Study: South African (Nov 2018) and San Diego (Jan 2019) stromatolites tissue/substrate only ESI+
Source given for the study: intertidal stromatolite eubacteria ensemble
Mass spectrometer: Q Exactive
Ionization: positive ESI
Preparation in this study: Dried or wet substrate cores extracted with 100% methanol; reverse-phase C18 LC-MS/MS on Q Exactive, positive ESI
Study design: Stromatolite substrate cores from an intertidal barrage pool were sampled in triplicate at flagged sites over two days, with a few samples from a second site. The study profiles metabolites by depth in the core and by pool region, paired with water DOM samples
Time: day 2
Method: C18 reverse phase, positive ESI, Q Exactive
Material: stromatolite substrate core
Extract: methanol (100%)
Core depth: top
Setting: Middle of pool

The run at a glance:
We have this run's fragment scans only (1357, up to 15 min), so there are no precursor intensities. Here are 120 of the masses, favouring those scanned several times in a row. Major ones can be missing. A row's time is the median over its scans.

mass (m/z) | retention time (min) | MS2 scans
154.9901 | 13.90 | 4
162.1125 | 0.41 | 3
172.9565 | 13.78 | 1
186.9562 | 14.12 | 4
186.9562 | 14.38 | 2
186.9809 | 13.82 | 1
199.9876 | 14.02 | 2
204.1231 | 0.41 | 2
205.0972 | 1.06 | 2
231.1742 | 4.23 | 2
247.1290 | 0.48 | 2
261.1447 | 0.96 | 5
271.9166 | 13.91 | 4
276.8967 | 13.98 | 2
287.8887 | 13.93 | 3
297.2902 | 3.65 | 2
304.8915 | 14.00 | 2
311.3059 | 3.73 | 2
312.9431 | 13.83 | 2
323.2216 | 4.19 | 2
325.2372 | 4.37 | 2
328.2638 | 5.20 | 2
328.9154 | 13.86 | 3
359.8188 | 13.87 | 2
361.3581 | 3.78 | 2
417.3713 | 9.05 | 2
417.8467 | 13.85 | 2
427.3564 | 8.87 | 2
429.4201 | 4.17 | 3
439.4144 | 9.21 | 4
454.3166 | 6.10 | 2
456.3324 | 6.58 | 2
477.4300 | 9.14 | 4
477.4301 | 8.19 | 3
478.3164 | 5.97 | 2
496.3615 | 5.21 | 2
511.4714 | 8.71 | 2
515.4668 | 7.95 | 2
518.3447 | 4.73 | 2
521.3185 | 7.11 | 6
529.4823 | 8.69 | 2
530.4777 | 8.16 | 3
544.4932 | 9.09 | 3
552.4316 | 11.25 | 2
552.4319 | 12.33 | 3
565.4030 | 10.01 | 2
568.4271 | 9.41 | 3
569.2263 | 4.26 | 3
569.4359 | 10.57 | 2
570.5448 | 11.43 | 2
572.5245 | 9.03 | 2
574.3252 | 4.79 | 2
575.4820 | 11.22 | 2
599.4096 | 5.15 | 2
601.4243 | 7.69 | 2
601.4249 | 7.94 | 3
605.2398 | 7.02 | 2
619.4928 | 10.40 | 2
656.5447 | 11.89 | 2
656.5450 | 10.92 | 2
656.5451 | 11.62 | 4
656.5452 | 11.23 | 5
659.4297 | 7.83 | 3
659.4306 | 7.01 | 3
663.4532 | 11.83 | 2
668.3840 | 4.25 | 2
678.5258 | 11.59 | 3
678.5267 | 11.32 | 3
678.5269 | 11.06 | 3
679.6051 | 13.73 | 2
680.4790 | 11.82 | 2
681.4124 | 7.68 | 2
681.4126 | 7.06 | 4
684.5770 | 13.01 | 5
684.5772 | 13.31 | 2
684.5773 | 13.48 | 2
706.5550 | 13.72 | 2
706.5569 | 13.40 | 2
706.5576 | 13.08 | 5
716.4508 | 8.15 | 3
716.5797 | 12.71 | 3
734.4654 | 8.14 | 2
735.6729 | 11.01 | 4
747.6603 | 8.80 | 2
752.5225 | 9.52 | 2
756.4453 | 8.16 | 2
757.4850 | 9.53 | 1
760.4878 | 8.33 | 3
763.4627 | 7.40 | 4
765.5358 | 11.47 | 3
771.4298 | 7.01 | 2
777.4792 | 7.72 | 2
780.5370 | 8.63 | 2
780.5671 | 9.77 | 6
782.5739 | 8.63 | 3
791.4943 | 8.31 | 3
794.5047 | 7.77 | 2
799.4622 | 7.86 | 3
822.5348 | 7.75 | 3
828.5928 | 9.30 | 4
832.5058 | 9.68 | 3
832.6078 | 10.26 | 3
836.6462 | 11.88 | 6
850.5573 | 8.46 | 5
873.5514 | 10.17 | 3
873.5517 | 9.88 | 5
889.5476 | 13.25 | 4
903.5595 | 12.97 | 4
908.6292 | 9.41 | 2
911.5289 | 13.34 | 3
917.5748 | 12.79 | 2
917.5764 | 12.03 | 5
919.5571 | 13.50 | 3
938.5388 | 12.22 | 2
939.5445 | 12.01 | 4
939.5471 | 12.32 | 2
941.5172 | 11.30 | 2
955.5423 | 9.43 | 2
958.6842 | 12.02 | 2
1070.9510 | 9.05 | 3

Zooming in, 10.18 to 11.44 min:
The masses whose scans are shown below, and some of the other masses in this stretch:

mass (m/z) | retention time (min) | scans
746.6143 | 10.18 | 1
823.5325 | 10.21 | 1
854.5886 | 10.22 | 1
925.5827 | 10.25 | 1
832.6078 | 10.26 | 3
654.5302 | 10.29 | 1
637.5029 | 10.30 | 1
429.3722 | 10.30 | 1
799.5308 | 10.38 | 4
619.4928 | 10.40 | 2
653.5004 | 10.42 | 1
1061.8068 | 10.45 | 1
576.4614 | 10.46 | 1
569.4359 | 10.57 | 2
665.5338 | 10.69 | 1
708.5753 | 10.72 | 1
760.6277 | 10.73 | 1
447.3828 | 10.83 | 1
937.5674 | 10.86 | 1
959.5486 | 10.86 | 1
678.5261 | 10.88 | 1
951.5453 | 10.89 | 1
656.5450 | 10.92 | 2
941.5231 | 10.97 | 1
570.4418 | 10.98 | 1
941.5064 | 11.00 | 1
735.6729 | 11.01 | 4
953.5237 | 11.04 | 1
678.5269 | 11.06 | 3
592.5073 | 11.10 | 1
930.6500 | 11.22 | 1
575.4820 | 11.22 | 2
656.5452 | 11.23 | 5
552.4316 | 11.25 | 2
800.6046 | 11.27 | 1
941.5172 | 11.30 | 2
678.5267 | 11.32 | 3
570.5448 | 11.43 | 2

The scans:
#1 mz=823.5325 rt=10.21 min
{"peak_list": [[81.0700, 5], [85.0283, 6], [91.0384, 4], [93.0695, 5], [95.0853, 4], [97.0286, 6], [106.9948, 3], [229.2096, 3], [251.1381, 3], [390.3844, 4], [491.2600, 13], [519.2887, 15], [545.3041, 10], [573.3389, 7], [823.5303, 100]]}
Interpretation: Fragments with one fitting formula: 97.0286 C5H5O2+, 95.0853 C7H11+, 93.0695 C7H9+, 91.0384 C3H7O3+, 85.0283 C4H5O2+, 81.0700 C6H9+.

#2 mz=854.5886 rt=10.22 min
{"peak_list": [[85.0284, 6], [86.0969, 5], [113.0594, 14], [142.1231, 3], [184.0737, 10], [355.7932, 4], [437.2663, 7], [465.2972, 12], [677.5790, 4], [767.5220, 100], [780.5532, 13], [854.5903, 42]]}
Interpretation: Tentative composition C52H81NNaO7+.
Assigned peaks:
854.5903 = C52H81NNaO7+ (precursor)
465.2972 = C28H42NaO4+
437.2663 = C26H38NaO4+
113.0594 = C6H9O2+
86.0969 = C5H12N+
85.0284 = C4H5O2+

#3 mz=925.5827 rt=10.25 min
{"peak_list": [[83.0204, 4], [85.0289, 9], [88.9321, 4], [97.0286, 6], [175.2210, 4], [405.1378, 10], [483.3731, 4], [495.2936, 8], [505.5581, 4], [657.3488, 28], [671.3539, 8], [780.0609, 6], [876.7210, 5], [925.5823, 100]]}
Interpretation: Fragments with one fitting formula: 97.0286 C5H5O2+, 85.0289 C4H5O2+.

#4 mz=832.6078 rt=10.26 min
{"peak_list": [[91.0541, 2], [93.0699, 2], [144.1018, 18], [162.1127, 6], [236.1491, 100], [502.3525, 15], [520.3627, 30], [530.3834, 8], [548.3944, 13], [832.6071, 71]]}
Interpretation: Level 3: DGTS 42:10 | C52H81NO7 | [M+H]+.
Assigned peaks:
832.6071 = C52H82NO7+ (precursor)
548.3944 = C32H54NO6+
530.3834 = C32H52NO5+
520.3627 = C30H50NO6+
502.3525 = C30H48NO5+
236.1491 = C10H22NO5+
162.1127 = C7H16NO3+
144.1018 = C7H14NO2+

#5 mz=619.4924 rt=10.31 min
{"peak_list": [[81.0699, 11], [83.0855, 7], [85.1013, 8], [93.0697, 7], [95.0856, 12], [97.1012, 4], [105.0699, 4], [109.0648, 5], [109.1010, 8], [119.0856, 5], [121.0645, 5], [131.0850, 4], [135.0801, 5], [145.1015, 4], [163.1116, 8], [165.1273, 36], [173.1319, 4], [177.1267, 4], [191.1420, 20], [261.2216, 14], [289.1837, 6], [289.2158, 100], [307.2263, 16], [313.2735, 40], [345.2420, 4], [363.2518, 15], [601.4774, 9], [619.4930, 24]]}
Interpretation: Tentative composition C38H67O6+.
Assigned peaks:
619.4930 = C38H67O6+ (precursor)
363.2518 = C22H35O4+
345.2420 = C22H33O3+
313.2735 = C19H37O3+
307.2263 = C19H31O3+
289.2158 = C19H29O2+
261.2216 = C18H29O+
191.1420 = C13H19O+
165.1273 = C11H17O+
163.1116 = C11H15O+
145.1015 = C11H13+
135.0801 = C9H11O+
131.0850 = C10H11+
121.0645 = C8H9O+
119.0856 = C9H11+
109.1010 = C8H13+
109.0648 = C7H9O+
105.0699 = C8H9+
97.1012 = C7H13+
95.0856 = C7H11+
93.0697 = C7H9+
85.1013 = C6H13+
83.0855 = C6H11+
81.0699 = C6H9+

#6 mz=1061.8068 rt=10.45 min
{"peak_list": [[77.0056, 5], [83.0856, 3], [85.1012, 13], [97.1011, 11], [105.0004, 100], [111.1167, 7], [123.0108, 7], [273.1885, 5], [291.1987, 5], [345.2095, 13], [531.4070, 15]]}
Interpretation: Tentative composition C60H117O10S2+.
Assigned peaks:
345.2095 = C18H33O4S+
291.1987 = C15H31O3S+
273.1885 = C15H29O2S+
123.0108 = C3H7O3S+
111.1167 = C8H15+
105.0004 = C3H5O2S+
97.1011 = C7H13+
85.1012 = C6H13+
77.0056 = C2H5OS+

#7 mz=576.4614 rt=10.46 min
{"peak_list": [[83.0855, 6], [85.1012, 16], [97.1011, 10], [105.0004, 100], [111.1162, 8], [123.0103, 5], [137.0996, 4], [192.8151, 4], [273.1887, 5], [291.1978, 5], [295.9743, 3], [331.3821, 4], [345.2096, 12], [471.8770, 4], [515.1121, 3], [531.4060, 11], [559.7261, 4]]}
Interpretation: Fragments with one fitting formula: 111.1162 C8H15+, 97.1011 C7H13+, 85.1012 C6H13+, 83.0855 C6H11+.

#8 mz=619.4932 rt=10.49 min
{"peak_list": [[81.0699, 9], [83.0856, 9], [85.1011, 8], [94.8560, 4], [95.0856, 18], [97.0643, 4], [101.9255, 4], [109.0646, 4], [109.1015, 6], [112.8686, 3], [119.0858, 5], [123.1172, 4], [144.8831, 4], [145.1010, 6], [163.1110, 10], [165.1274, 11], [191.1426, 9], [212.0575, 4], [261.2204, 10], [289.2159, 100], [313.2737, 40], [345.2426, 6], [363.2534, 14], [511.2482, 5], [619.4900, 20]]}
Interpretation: Tentative composition C38H67O6+.
Assigned peaks:
619.4900 = C38H67O6+ (precursor)
363.2534 = C22H35O4+
345.2426 = C22H33O3+
313.2737 = C19H37O3+
289.2159 = C19H29O2+
261.2204 = C18H29O+
191.1426 = C13H19O+
165.1274 = C11H17O+
163.1110 = C11H15O+
145.1010 = C11H13+
119.0858 = C9H11+
109.1015 = C8H13+
95.0856 = C7H11+
85.1011 = C6H13+
83.0856 = C6H11+
81.0699 = C6H9+

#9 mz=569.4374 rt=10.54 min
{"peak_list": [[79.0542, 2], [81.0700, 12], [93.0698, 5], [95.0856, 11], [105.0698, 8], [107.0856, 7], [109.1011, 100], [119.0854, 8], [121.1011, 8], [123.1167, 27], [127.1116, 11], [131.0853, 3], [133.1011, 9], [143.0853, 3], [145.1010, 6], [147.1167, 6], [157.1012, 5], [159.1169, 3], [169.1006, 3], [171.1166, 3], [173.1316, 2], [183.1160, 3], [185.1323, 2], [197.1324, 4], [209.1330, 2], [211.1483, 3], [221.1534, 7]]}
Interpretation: The ion is C40H57O2+. Class: Prenol lipids. A better scan would help confirm this.
Assigned peaks:
221.1534 = C14H21O2+
157.1012 = C12H13+
147.1167 = C11H15+
145.1010 = C11H13+
133.1011 = C10H13+
127.1116 = C8H15O+
123.1167 = C9H15+
121.1011 = C9H13+
119.0854 = C9H11+
109.1011 = C8H13+
107.0856 = C8H11+
105.0698 = C8H9+
95.0856 = C7H11+
93.0698 = C7H9+
81.0700 = C6H9+

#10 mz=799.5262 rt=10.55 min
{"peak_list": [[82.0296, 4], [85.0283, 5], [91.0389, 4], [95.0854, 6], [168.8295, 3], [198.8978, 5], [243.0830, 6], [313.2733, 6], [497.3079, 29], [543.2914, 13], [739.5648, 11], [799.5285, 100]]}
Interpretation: Fragments with one fitting formula: 95.0854 C7H11+, 91.0389 C3H7O3+, 85.0283 C4H5O2+.

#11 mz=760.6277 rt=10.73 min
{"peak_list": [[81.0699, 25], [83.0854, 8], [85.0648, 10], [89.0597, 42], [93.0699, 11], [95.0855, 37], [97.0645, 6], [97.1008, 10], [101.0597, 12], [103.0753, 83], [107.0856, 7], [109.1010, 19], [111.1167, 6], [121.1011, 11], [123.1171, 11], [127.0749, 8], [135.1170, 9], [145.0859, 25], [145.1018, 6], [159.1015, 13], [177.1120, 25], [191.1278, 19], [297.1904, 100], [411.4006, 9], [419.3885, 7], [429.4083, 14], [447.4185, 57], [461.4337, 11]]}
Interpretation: Tentative composition C43H86NO9+.
Assigned peaks:
297.1904 = C13H29O7+
191.1278 = C9H19O4+
159.1015 = C8H15O3+
145.1018 = C11H13+
145.0859 = C7H13O3+
135.1170 = C10H15+
127.0749 = C7H11O2+
123.1171 = C9H15+
121.1011 = C9H13+
111.1167 = C8H15+
109.1010 = C8H13+
107.0856 = C8H11+
103.0753 = C5H11O2+
101.0597 = C5H9O2+
97.1008 = C7H13+
97.0645 = C6H9O+
95.0855 = C7H11+
93.0699 = C7H9+
85.0648 = C5H9O+
83.0854 = C6H11+
81.0699 = C6H9+

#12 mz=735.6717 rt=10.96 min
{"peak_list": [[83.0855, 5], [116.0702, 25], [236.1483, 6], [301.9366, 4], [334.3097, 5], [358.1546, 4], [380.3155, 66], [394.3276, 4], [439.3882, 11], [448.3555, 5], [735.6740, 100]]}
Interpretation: Fragments with one fitting formula: 116.0702 C5H10NO2+, 83.0855 C6H11+. Tentative formulas, best first: C44H87N4O4+ 0.10.

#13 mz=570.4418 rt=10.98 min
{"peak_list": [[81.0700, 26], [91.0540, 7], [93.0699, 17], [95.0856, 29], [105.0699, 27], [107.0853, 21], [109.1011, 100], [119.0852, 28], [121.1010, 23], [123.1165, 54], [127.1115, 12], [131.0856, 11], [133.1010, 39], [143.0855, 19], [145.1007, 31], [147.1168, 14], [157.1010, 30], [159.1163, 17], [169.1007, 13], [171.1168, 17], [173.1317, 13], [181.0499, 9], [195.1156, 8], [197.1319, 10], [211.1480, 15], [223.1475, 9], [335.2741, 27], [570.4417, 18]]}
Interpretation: Fragments with one fitting formula: 173.1317 C13H17+, 171.1168 C13H15+, 169.1007 C13H13+, 159.1163 C12H15+, 157.1010 C12H13+, 147.1168 C11H15+, 145.1007 C11H13+, 143.0855 C11H11+, 133.1010 C10H13+, 131.0856 C10H11+, 127.1115 C8H15O+, 123.1165 C9H15+, 121.1010 C9H13+, 119.0852 C9H11+, 109.1011 C8H13+, 107.0853 C8H11+, 105.0699 C8H9+, 95.0856 C7H11+, 93.0699 C7H9+, 91.0540 C7H7+, 81.0700 C6H9+. Tentative formulas, best first: C38H56N3O+ 0.34.

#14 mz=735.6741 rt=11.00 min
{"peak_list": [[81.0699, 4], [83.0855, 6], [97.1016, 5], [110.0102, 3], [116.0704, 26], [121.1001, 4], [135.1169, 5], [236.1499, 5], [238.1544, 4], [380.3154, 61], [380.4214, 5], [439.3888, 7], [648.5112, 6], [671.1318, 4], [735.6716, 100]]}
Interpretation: Fragments with one fitting formula: 135.1169 C10H15+, 116.0704 C5H10NO2+, 97.1016 C7H13+, 83.0855 C6H11+, 81.0699 C6H9+.

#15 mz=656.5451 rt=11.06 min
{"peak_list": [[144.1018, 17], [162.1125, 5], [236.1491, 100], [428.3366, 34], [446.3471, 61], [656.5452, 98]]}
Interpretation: DGTS 28:0, C38H73NO7, [M+H]+; DGTS or DGTA betaine lipid by its class-specific fragments.
Assigned peaks:
656.5452 = C38H74NO7+ (precursor)
446.3471 = C24H48NO6+
428.3366 = C24H46NO5+
236.1491 = C10H22NO5+
162.1125 = C7H16NO3+
144.1018 = C7H14NO2+

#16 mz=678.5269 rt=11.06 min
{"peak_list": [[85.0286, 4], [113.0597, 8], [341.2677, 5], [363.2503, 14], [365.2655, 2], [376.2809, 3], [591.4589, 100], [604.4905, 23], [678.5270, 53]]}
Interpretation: Tentative composition C38H73NNaO7+.
Assigned peaks:
678.5270 = C38H73NNaO7+ (precursor)
363.2503 = C20H36NaO4+
341.2677 = C20H37O4+
113.0597 = C6H9O2+

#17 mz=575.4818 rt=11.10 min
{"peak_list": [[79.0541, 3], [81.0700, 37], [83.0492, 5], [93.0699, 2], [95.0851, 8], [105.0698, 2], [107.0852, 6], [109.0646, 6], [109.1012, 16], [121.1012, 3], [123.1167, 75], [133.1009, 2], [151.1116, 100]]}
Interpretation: Tentative formulas, best first: C40H63O2+ 0.84. Assuming C40H63O2+: assigned product ions: 151.1116 C10H15O+, 123.1167 C9H15+, 109.1012 C8H13+, 109.0646 C7H9O+, 107.0852 C8H11+, 95.0851 C7H11+, 83.0492 C5H7O+, 81.0700 C6H9+.

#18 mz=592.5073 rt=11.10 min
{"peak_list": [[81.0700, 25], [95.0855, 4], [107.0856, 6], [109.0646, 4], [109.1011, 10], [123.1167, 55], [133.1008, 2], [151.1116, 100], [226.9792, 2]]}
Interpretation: Tentative formulas, best first: C40H66NO2+ 0.82. Assuming C40H66NO2+: assigned product ions: 151.1116 C10H15O+, 123.1167 C9H15+, 109.1011 C8H13+, 109.0646 C7H9O+, 107.0856 C8H11+, 81.0700 C6H9+.

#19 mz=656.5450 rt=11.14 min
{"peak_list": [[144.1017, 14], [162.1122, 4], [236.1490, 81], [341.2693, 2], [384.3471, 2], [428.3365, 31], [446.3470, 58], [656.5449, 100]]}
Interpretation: DGTS 28:0, C38H73NO7, [M+H]+; DGTS or DGTA betaine lipid by its class-specific fragments.
Assigned peaks:
656.5449 = C38H74NO7+ (precursor)
446.3470 = C24H48NO6+
428.3365 = C24H46NO5+
236.1490 = C10H22NO5+
162.1122 = C7H16NO3+
144.1017 = C7H14NO2+

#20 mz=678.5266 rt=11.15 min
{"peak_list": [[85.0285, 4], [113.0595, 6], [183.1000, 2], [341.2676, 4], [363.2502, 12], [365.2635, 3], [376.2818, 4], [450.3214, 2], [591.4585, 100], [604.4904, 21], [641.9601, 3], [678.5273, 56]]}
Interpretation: Tentative composition C38H73NNaO7+.
Assigned peaks:
678.5273 = C38H73NNaO7+ (precursor)
591.4585 = C34H64NaO6+ (C4H9NO lost)
363.2502 = C20H36NaO4+
113.0595 = C6H9O2+
85.0285 = C4H5O2+

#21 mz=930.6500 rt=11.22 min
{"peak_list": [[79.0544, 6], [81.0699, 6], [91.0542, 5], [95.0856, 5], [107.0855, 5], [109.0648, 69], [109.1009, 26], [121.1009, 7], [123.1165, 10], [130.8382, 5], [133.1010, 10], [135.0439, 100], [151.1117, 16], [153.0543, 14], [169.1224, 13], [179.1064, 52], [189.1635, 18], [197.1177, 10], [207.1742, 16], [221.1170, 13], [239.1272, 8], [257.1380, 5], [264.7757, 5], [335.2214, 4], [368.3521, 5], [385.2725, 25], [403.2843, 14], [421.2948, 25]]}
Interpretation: Fragments with one fitting formula: 169.1224 C10H17O2+, 151.1117 C10H15O+, 133.1010 C10H13+, 123.1165 C9H15+, 121.1009 C9H13+, 109.1009 C8H13+, 109.0648 C7H9O+, 107.0855 C8H11+, 95.0856 C7H11+, 81.0699 C6H9+, 79.0544 C6H7+.

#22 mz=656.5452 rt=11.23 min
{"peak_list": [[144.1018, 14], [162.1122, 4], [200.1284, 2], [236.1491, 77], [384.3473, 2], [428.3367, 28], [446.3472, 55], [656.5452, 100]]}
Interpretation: DGTS 28:0, C38H73NO7, [M+H]+; DGTS or DGTA betaine lipid by its class-specific fragments.
Assigned peaks:
656.5452 = C38H74NO7+ (precursor)
446.3472 = C24H48NO6+
428.3367 = C24H46NO5+
236.1491 = C10H22NO5+
162.1122 = C7H16NO3+
144.1018 = C7H14NO2+

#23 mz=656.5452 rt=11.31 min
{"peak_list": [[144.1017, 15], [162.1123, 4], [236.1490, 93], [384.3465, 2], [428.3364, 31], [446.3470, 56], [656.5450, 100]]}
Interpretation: Level 3: DGTS 28:0 | C38H73NO7 | [M+H]+.
Assigned peaks:
656.5450 = C38H74NO7+ (precursor)
446.3470 = C24H48NO6+
428.3364 = C24H46NO5+
236.1490 = C10H22NO5+
162.1123 = C7H16NO3+
144.1017 = C7H14NO2+

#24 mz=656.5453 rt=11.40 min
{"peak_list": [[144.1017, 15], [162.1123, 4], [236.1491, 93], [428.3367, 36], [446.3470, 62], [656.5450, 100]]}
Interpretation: Lipid: DGTS 28:0 (C38H73NO7, [M+H]+).
Assigned peaks:
656.5450 = C38H74NO7+ (precursor)
446.3470 = C24H48NO6+
428.3367 = C24H46NO5+
236.1491 = C10H22NO5+
144.1017 = C7H14NO2+

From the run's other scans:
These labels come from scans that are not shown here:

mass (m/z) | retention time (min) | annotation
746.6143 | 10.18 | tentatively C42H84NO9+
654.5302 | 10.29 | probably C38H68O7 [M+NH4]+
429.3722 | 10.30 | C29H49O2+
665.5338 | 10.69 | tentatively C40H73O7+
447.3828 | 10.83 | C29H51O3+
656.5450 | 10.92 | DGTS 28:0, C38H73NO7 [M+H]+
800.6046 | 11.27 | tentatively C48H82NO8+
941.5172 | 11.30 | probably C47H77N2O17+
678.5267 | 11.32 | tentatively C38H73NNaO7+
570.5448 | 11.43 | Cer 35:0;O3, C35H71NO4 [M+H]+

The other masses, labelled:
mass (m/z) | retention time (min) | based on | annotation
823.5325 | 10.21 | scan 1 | unknown
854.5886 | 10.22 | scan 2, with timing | probably [M+Na]+ of the molecule that gives 832.6078 (DGTS 42:10)
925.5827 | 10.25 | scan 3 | unknown
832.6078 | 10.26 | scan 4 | DGTS 42:10, C52H81NO7 [M+H]+
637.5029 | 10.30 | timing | probably [M+H]+ of the molecule that gives 654.5302 (C38H68O7)
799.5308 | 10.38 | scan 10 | unknown
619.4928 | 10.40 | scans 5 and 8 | tentatively C38H67O6+
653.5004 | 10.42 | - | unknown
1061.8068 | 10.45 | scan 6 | tentatively C60H117O10S2+
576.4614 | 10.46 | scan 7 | unknown
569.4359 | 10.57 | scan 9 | probably C40H57O2+
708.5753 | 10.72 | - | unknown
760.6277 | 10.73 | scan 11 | tentatively C43H86NO9+
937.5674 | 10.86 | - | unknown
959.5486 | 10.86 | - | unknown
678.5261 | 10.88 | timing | probably [M+Na]+ of the molecule that gives 656.5450 (DGTS 28:0)
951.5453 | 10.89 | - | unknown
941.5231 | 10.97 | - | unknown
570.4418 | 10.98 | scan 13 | unknown
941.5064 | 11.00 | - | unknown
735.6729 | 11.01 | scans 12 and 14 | unknown
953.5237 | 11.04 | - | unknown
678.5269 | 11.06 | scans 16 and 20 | tentatively C38H73NNaO7+
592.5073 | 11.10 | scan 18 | unknown
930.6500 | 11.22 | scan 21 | unknown
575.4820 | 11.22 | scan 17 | unknown
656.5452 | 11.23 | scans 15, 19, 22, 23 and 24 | DGTS 28:0, C38H73NO7 [M+H]+
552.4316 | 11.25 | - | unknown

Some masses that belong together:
- At 10.26 min, 2 masses probably come from one molecule, DGTS 42:10 (C52H81NO7): 832.6078 [M+H]+ and 854.5886 [M+Na]+.
- At 10.29 min, 2 masses probably come from one molecule, C38H68O7: 654.5302 [M+NH4]+ and 637.5029 [M+H]+.
- At 10.92 min, 2 masses probably come from one molecule, DGTS 28:0 (C38H73NO7): 656.5450 [M+H]+ and 678.5261 [M+Na]+.